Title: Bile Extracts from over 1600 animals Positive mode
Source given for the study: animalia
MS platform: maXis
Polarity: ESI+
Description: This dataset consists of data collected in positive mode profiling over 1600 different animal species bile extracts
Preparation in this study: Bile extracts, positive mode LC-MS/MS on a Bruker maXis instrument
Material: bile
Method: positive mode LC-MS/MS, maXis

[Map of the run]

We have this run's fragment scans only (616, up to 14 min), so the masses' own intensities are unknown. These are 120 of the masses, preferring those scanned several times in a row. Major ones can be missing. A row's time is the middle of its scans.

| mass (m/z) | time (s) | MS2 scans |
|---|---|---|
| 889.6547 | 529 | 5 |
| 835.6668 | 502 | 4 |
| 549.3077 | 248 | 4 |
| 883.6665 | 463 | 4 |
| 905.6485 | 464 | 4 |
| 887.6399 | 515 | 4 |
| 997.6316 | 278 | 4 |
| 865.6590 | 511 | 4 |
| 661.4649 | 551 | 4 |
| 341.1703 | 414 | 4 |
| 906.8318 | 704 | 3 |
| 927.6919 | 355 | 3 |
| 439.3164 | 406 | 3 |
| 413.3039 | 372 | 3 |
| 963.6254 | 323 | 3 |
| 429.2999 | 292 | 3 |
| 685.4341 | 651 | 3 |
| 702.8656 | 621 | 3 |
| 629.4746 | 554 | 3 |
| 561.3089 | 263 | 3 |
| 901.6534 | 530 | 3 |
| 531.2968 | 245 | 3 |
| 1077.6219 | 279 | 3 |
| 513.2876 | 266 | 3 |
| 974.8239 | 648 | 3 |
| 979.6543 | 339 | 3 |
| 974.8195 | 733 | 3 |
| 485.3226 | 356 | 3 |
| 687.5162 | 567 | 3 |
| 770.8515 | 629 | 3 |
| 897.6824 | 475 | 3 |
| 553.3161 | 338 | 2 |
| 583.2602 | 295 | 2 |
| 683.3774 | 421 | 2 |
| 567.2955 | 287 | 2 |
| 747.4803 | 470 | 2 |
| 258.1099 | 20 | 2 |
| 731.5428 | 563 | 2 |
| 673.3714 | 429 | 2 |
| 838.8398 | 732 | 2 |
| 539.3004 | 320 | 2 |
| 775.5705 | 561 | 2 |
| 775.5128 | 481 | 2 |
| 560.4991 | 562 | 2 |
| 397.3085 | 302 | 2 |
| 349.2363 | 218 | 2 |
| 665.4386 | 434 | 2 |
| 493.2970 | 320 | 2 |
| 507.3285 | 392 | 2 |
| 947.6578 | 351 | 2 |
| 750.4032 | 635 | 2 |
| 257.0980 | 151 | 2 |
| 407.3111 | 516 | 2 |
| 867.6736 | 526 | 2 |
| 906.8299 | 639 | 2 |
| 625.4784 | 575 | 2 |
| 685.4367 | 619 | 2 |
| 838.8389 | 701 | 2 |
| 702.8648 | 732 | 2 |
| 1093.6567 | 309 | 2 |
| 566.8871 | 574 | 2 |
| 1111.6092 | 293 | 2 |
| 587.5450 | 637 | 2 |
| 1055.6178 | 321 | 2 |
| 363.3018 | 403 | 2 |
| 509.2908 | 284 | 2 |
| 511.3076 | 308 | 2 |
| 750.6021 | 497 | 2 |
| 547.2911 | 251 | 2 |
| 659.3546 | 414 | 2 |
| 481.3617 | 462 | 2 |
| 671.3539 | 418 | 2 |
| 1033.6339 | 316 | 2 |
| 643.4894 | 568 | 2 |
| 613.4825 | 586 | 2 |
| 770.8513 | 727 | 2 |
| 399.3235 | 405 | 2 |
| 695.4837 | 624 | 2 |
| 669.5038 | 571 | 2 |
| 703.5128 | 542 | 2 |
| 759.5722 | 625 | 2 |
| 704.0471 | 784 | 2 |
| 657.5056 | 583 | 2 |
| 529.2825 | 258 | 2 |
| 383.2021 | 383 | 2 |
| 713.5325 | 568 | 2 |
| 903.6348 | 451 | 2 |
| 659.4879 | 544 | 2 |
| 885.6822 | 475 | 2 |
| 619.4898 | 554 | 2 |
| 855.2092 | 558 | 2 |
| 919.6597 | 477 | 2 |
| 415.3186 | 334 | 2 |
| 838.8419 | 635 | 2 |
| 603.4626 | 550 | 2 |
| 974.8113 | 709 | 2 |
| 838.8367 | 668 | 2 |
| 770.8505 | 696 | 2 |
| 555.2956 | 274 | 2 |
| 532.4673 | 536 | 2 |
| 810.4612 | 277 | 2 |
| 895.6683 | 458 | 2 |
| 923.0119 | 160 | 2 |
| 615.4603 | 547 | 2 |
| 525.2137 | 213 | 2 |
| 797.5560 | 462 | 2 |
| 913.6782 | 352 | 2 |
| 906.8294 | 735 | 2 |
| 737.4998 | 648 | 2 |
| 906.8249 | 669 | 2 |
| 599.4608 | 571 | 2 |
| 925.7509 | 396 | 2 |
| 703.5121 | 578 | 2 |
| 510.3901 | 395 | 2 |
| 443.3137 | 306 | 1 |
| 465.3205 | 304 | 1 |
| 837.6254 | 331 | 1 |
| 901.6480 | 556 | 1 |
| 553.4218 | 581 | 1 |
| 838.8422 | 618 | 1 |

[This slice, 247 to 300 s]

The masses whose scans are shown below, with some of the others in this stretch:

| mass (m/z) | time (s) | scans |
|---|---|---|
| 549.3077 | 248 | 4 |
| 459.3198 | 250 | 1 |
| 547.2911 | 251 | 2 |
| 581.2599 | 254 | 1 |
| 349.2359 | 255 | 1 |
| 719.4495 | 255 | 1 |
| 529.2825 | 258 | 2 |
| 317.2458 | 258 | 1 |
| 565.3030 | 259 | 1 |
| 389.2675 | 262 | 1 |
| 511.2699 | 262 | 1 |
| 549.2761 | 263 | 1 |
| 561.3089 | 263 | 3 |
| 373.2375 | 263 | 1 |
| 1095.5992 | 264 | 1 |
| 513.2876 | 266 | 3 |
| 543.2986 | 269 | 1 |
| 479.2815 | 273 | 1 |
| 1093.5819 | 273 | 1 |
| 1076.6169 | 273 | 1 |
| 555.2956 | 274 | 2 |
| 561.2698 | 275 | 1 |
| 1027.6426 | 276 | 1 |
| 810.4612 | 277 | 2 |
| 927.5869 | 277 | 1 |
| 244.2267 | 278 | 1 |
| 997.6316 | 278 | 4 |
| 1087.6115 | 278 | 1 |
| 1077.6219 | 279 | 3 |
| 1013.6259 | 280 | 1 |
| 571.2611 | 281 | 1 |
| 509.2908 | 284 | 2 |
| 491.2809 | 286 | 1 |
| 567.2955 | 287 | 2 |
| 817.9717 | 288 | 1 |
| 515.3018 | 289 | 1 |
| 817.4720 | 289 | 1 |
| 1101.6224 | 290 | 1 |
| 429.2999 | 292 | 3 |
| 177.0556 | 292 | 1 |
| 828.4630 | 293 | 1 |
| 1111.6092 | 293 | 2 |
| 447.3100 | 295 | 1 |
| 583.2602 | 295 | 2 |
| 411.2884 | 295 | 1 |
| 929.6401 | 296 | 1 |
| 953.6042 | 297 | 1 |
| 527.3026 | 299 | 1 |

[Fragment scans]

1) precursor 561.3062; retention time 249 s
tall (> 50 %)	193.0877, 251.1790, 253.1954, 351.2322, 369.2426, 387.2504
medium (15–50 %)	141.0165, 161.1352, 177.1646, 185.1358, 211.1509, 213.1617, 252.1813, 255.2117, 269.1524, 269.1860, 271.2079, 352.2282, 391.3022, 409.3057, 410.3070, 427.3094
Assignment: No formula scored well. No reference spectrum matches.

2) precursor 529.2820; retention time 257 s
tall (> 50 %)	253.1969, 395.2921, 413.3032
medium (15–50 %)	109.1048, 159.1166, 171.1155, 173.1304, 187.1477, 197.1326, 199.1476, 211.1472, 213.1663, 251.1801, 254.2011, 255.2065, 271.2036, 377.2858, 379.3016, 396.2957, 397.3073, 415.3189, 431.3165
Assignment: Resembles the [M+H-H2O]+ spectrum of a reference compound (CC(CCCC(C)(O)COS(=O)(=O)O)C1CCC2C3C(O)CC4CC(O)CCC4(C)C3CC(O)C12C, m/z 515.3037); the precursor differs by +O -H2. That gives C27H45O8S+. Treat the relationship as a lead only.
Peak assignments:
159.1166: C12H15+
171.1155: C13H15+
187.1477: C14H19+
199.1476: C15H19+
213.1663: C13H25S+
271.2036: C19H27O+
431.3165: C27H43O4+

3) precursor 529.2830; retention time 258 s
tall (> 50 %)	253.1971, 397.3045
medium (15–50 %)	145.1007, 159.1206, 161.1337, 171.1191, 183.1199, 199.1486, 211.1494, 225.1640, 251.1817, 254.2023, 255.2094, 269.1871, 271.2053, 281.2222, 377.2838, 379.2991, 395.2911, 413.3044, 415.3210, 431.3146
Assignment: Ion formula C27H45O8S+; adduct and structure open. Class: Steroids and steroid derivatives. A better scan would help confirm this.
Peak assignments:
145.1007: C11H13+
159.1206: C9H19S+
161.1337: C12H17+
171.1191: C10H19S+
183.1199: C11H19S+
199.1486: C15H19+
225.1640: C17H21+
251.1817: C16H27S+
255.2094: C19H27+
269.1871: C19H25O+
271.2053: C19H27O+
377.2838: C24H41OS+
379.2991: C24H43OS+
413.3044: C24H45O3S+
431.3146: C27H43O4+

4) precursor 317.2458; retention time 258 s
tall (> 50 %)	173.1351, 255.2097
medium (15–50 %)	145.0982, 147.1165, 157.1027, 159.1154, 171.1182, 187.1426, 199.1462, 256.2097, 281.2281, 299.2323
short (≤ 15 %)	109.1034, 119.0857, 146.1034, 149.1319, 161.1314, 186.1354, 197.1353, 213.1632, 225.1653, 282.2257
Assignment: C21H33O2+; most likely C21H32O2 as [M+H]+. No structure assigned. Class: Steroids and steroid derivatives. A better scan would help confirm this.
Peak assignments:
119.0857: C9H11+
147.1165: C11H15+
149.1319: C11H17+
159.1154: C12H15+
161.1314: C12H17+
171.1182: C13H15+
199.1462: C15H19+
213.1632: C16H21+
255.2097: C19H27+
281.2281: C21H29+
Candidates, with the chance of each:
CC(=O)C1=CCC2C3CCC4CC(O)CCC4(C)C3CCC12C as [M+H]+ 0.19
CC(=O)C1(O)CCC2C3CCC4CC(O)CCC4(C)C3CCC21C as [M+H-H2O]+ 0.04
3alpha,12alpha-Dihydroxy-5beta-pregnan-20-one, CC(=O)C1CCC2C3CCC4CC(O)CCC4(C)C3CC(O)C12C as [M+H-H2O]+ 0.03
not listed 0.74

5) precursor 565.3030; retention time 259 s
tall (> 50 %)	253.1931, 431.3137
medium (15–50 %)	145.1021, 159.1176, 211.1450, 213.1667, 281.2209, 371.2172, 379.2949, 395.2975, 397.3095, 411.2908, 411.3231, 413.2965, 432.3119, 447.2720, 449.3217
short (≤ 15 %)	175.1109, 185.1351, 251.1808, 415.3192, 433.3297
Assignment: Ion formula C27H49O10S+; adduct and structure open.

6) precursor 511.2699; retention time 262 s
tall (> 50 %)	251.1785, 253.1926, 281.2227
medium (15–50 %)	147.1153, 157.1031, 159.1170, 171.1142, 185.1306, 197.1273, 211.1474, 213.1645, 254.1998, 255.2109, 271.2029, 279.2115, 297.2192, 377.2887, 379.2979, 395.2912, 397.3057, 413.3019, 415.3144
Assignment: Tentative composition C27H43O7S+. This ion alone may not settle the call.
Peak assignments:
147.1153: C11H15+
157.1031: C9H17S+
159.1170: C12H15+
185.1306: C14H17+
211.1474: C16H19+
213.1645: C16H21+
251.1785: C19H23+
253.1926: C19H25+
255.2109: C19H27+
271.2029: C19H27O+
297.2192: C21H29O+
413.3019: C27H41O3+

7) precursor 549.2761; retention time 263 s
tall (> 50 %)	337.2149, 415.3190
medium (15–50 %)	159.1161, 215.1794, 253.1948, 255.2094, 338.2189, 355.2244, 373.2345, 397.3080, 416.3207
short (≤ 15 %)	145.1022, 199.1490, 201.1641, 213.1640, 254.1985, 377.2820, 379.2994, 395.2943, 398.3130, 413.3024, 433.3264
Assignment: No formula scored well. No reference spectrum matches.

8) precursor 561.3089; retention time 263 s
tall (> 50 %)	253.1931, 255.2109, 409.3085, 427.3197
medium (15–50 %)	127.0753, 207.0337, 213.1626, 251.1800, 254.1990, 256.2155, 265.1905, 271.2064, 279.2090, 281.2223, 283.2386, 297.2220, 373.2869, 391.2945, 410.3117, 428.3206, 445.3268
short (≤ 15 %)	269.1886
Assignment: C28H49O9S+; most likely C28H48O9S as [M+H]+. No structure assigned. Class: Steroids and steroid derivatives.
Peak assignments:
127.0753: C7H11O2+
207.0337: C7H11O5S+
213.1626: C16H21+
253.1931: C19H25+
255.2109: C19H27+
269.1886: C19H25O+
279.2090: C21H27+
427.3197: C25H47O3S+

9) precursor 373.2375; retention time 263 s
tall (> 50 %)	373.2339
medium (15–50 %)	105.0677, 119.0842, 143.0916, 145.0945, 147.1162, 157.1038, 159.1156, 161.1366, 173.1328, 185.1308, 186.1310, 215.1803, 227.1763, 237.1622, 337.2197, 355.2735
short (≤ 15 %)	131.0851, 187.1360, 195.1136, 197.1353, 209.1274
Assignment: Tentative composition C23H33O4+.

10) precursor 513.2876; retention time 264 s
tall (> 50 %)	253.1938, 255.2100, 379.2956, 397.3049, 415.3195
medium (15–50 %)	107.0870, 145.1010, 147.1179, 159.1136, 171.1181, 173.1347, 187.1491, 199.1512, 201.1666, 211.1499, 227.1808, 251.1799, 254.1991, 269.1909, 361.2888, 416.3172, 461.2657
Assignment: Tentative composition C27H45O7S+.
Peak assignments:
145.1010: C11H13+
147.1179: C11H15+
171.1181: C13H15+
173.1347: C10H21S+
187.1491: C14H19+
199.1512: C12H23S+
201.1666: C12H25S+
211.1499: C13H23S+
253.1938: C19H25+
255.2100: C19H27+
361.2888: C24H41S+
415.3195: C27H43O3+

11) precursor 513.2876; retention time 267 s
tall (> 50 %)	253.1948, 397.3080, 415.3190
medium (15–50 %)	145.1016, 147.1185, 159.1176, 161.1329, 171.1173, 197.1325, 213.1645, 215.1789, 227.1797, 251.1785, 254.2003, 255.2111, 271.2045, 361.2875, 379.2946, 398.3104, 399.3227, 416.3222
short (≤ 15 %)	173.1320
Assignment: Tentative composition C27H45O7S+.
Peak assignments:
145.1016: C11H13+
147.1185: C8H19S+
159.1176: C12H15+
161.1329: C12H17+
171.1173: C13H15+
173.1320: C13H17+
197.1325: C15H17+
213.1645: C16H21+
215.1789: C16H23+
227.1797: C17H23+
251.1785: C19H23+
253.1948: C19H25+
255.2111: C19H27+
271.2045: C19H27O+
415.3190: C27H43O3+

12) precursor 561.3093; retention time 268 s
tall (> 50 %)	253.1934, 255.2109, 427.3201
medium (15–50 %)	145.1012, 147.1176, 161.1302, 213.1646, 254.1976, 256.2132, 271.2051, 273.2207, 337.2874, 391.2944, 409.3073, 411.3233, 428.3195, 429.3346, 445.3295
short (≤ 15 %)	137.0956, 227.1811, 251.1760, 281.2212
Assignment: C28H49O9S+; most likely C28H48O9S as [M+H]+. No structure assigned.
Peak assignments:
137.0956: C9H13O+
145.1012: C11H13+
147.1176: C11H15+
213.1646: C16H21+
253.1934: C19H25+
255.2109: C19H27+
271.2051: C19H27O+
273.2207: C19H29O+
337.2874: C25H37+
427.3201: C25H47O3S+
445.3295: C25H49O4S+

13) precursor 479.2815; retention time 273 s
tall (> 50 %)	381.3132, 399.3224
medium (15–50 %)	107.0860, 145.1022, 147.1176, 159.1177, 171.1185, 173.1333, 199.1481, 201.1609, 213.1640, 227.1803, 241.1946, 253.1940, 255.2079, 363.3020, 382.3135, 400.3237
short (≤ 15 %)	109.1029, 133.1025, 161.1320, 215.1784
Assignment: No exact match. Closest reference: CARP toxin, CC(CCCC(CO)COS(=O)(=O)O)C1CCC2C3C(O)CC4CC(O)CCC4(C)C3CC(O)C12C ([M+H-2H2O]+ 497.2931), shifted by -18.0106 (-H2O). Ion formula C27H43O5S+. The formula is firmer than the structure.
Peak assignments:
107.0860: C8H11+
133.1025: C10H13+
145.1022: C11H13+
147.1176: C11H15+
159.1177: C12H15+
161.1320: C12H17+
171.1185: C10H19S+
173.1333: C13H17+
199.1481: C15H19+
213.1640: C16H21+
215.1784: C16H23+
241.1946: C18H25+
253.1940: C19H25+
255.2079: C19H27+
381.3132: C27H41O+
399.3224: C27H43O2+

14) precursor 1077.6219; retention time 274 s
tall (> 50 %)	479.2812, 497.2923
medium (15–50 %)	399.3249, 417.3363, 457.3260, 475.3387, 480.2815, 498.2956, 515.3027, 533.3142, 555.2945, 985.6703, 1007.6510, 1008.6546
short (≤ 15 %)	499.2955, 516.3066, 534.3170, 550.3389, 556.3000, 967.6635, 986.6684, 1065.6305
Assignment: Tentative composition C54H97N2O15S2+. This ion alone may not settle the call.
Peak assignments:
986.6684: C53H96NO15+
1007.6510: C51H95N2O15S+

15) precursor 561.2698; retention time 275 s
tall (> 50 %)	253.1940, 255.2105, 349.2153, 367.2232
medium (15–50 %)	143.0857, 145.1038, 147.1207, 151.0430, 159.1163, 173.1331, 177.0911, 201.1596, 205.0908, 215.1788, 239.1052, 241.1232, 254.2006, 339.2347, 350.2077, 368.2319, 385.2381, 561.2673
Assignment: Tentative composition C30H41O10+.
Peak assignments:
143.0857: C11H11+
159.1163: C12H15+
173.1331: C13H17+
177.0911: C11H13O2+
215.1788: C16H23+
239.1052: C16H15O2+
241.1232: C16H17O2+
253.1940: C19H25+
255.2105: C19H27+
349.2153: C24H29O2+
367.2232: C24H31O3+
385.2381: C24H33O4+
561.2673: C30H41O10+ precursor

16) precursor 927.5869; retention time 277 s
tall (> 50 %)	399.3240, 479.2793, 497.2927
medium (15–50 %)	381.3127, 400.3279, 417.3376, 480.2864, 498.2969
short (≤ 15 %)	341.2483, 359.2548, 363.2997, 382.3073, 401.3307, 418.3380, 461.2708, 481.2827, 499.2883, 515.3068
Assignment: Tentative composition C52H83N2O12+. A better scan would help confirm this.
Peak assignments:
341.2483: C23H33O2+
363.2997: C22H39N2O2+
417.3376: C27H45O3+
479.2793: C30H39O5+
480.2864: C33H38NO2+

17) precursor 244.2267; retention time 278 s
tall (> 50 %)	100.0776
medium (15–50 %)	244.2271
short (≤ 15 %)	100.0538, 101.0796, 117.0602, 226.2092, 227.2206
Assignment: Ion formula C14H30NO2+; adduct and structure open. A better scan would help confirm this. Much of the strong signal is not assigned to this ion.

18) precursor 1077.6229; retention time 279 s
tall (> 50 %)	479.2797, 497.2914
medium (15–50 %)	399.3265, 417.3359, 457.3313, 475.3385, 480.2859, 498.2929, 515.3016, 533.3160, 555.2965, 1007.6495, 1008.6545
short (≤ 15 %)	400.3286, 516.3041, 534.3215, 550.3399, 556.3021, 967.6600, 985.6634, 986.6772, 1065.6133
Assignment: Tentative composition C54H97N2O15S2+. This ion alone may not settle the call.
Peak assignments:
967.6600: C53H95N2O11S+
986.6772: C53H96NO15+
1007.6495: C51H95N2O15S+

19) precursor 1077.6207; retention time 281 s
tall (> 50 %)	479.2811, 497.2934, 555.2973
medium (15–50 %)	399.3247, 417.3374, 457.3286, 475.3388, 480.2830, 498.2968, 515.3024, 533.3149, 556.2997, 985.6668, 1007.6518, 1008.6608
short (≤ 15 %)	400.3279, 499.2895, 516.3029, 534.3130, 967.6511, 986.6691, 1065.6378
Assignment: Tentative composition C54H97N2O15S2+. This ion alone may not settle the call.
Peak assignments:
986.6691: C53H96NO15+
1007.6518: C51H95N2O15S+

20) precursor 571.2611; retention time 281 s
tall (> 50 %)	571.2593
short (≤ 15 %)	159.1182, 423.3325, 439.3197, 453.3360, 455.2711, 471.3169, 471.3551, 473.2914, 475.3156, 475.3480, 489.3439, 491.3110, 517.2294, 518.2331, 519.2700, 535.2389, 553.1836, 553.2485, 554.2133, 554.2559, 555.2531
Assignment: Precursor loses H2O to 553.2485, 2 H2O to 535.2389, 3 H2O to 517.2294. No formula scored well. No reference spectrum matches.

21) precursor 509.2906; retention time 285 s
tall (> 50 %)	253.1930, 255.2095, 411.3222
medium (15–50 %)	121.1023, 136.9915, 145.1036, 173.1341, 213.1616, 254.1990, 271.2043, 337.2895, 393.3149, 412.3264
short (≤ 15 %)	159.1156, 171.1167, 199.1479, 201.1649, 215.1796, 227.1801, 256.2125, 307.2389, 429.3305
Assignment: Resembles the [M+H-2H2O]+ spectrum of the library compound (CC(CCCC(C)(O)COS(=O)(=O)O)C1CCC2C3C(O)CC4CC(O)CCC4(C)C3CC(O)C12C, m/z 497.2931); the precursor differs by +C. That gives C28H45O6S+. The link is tentative.
Peak assignments:
121.1023: C9H13+
145.1036: C8H17S+
159.1156: C12H15+
171.1167: C13H15+
173.1341: C10H21S+
199.1479: C15H19+
213.1616: C16H21+
215.1796: C16H23+
227.1801: C17H23+
253.1930: C19H25+
255.2095: C19H27+
393.3149: C25H45OS+
411.3222: C28H43O2+

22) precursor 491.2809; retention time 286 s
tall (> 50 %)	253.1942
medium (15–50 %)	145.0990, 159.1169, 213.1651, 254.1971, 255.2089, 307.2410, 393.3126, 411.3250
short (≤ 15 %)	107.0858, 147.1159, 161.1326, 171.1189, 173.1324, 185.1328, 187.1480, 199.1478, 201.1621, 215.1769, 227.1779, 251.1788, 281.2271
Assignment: Tentative composition C28H43O5S+. This ion alone may not settle the call.
Peak assignments:
107.0858: C8H11+
147.1159: C11H15+
159.1169: C12H15+
161.1326: C12H17+
171.1189: C10H19S+
173.1324: C13H17+
185.1328: C14H17+
187.1480: C14H19+
199.1478: C15H19+
201.1621: C15H21+
227.1779: C17H23+
251.1788: C19H23+
253.1942: C19H25+
255.2089: C19H27+
307.2410: C23H31+
393.3126: C28H41O+
411.3250: C28H43O2+

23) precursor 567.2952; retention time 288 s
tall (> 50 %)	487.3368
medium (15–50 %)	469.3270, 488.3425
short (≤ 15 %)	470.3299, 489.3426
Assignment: C28H48NaO8S+; most likely C28H48O8S as [M+Na]+. No structure assigned.
Peak assignments:
469.3270: C28H46NaO4+
487.3368: C28H48NaO5+

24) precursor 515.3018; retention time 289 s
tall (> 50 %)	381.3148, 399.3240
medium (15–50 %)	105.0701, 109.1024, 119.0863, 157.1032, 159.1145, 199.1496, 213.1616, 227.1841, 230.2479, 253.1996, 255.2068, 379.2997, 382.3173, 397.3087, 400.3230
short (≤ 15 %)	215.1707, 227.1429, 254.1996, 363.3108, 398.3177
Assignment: Ion formula C27H47O7S+; adduct and structure open.
Peak assignments:
105.0701: C8H9+
109.1024: C8H13+
119.0863: C9H11+
157.1032: C9H17S+
213.1616: C16H21+
227.1429: C16H19O+
227.1841: C14H27S+
253.1996: C16H29S+
379.2997: C24H43OS+
381.3148: C24H45OS+

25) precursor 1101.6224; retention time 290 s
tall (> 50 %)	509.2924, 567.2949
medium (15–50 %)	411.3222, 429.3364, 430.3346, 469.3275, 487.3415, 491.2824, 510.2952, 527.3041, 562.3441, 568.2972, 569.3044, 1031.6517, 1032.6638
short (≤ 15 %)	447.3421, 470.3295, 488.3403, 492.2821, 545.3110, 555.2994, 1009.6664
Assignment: Tentative composition C55H98NaO16S2+. This ion alone may not settle the call.
Peak assignments:
1009.6664: C54H98NaO13S+

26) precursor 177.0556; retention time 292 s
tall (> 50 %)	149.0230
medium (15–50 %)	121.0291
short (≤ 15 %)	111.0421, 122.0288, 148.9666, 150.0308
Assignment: Tentatively Monoethyl phthalate, CCOC(=O)c1ccccc1C(=O)O (C10H10O4, [M+H-H2O]+).
Peak assignments:
121.0291: C7H5O2+
149.0230: C8H5O3+
Candidates for C10H10O4 [M+H-H2O]+, with the chance of each:
Monoethyl phthalate, CCOC(=O)c1ccccc1C(=O)O 0.59
not listed 0.41

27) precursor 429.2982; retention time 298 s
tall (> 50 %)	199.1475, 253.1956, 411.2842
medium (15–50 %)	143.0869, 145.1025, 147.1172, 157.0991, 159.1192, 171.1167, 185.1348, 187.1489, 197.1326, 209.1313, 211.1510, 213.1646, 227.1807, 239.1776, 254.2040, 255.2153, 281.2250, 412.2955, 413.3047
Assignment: Ion formula C27H41O4+; adduct and structure open. Class: Steroids and steroid derivatives.
Peak assignments:
143.0869: C11H11+
147.1172: C11H15+
171.1167: C13H15+
187.1489: C14H19+
197.1326: C15H17+
199.1475: C15H19+
209.1313: C16H17+
213.1646: C16H21+
227.1807: C17H23+
239.1776: C18H23+
253.1956: C19H25+
281.2250: C21H29+

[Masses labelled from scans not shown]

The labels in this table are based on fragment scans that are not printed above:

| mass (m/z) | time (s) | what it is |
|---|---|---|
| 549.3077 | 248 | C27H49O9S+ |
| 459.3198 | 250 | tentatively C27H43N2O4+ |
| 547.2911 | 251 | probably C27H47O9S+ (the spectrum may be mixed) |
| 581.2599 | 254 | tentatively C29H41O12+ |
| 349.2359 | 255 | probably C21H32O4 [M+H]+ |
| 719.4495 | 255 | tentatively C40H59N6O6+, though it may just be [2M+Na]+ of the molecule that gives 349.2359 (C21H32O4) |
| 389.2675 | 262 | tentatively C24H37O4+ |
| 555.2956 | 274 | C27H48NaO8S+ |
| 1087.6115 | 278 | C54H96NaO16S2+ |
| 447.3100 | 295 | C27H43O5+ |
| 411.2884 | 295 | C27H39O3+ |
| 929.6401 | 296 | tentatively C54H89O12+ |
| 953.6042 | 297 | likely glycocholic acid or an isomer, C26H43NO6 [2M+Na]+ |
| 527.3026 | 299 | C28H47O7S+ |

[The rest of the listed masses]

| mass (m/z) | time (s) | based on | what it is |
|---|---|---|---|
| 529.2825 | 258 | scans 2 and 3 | C27H45O8S+ |
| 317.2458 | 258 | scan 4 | probably C21H32O2 [M+H]+ |
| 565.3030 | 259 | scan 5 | probably C27H49O10S+ |
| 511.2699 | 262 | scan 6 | tentatively C27H43O7S+ |
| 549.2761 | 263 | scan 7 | not assigned |
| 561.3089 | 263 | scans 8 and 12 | probably C28H48O9S [M+H]+ |
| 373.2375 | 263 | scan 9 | tentatively C23H33O4+ |
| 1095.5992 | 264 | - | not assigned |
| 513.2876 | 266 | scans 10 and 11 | tentatively C27H45O7S+ |
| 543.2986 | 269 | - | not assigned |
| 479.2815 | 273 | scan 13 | C27H43O5S+ |
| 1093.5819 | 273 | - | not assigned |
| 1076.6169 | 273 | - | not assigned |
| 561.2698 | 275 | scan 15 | tentatively C30H41O10+ |
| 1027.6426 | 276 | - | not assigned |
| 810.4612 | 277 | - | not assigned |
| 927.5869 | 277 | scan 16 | tentatively C52H83N2O12+ |
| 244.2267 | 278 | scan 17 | probably C14H30NO2+ (the spectrum may be mixed) |
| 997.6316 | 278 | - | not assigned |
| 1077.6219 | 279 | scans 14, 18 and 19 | tentatively C54H97N2O15S2+ |
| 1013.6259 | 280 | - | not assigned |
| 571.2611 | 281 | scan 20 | not assigned |
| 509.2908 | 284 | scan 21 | C28H45O6S+ |
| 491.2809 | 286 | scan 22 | tentatively C28H43O5S+ |
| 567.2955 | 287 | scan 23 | probably C28H48O8S [M+Na]+ |
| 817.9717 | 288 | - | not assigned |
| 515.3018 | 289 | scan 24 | C27H47O7S+ |
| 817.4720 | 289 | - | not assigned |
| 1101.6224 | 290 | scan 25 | tentatively C55H98NaO16S2+ |
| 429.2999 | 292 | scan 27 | C27H41O4+ |
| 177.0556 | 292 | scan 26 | tentatively Monoethyl phthalate, C10H10O4 [M+H-H2O]+, usually a lab contaminant |
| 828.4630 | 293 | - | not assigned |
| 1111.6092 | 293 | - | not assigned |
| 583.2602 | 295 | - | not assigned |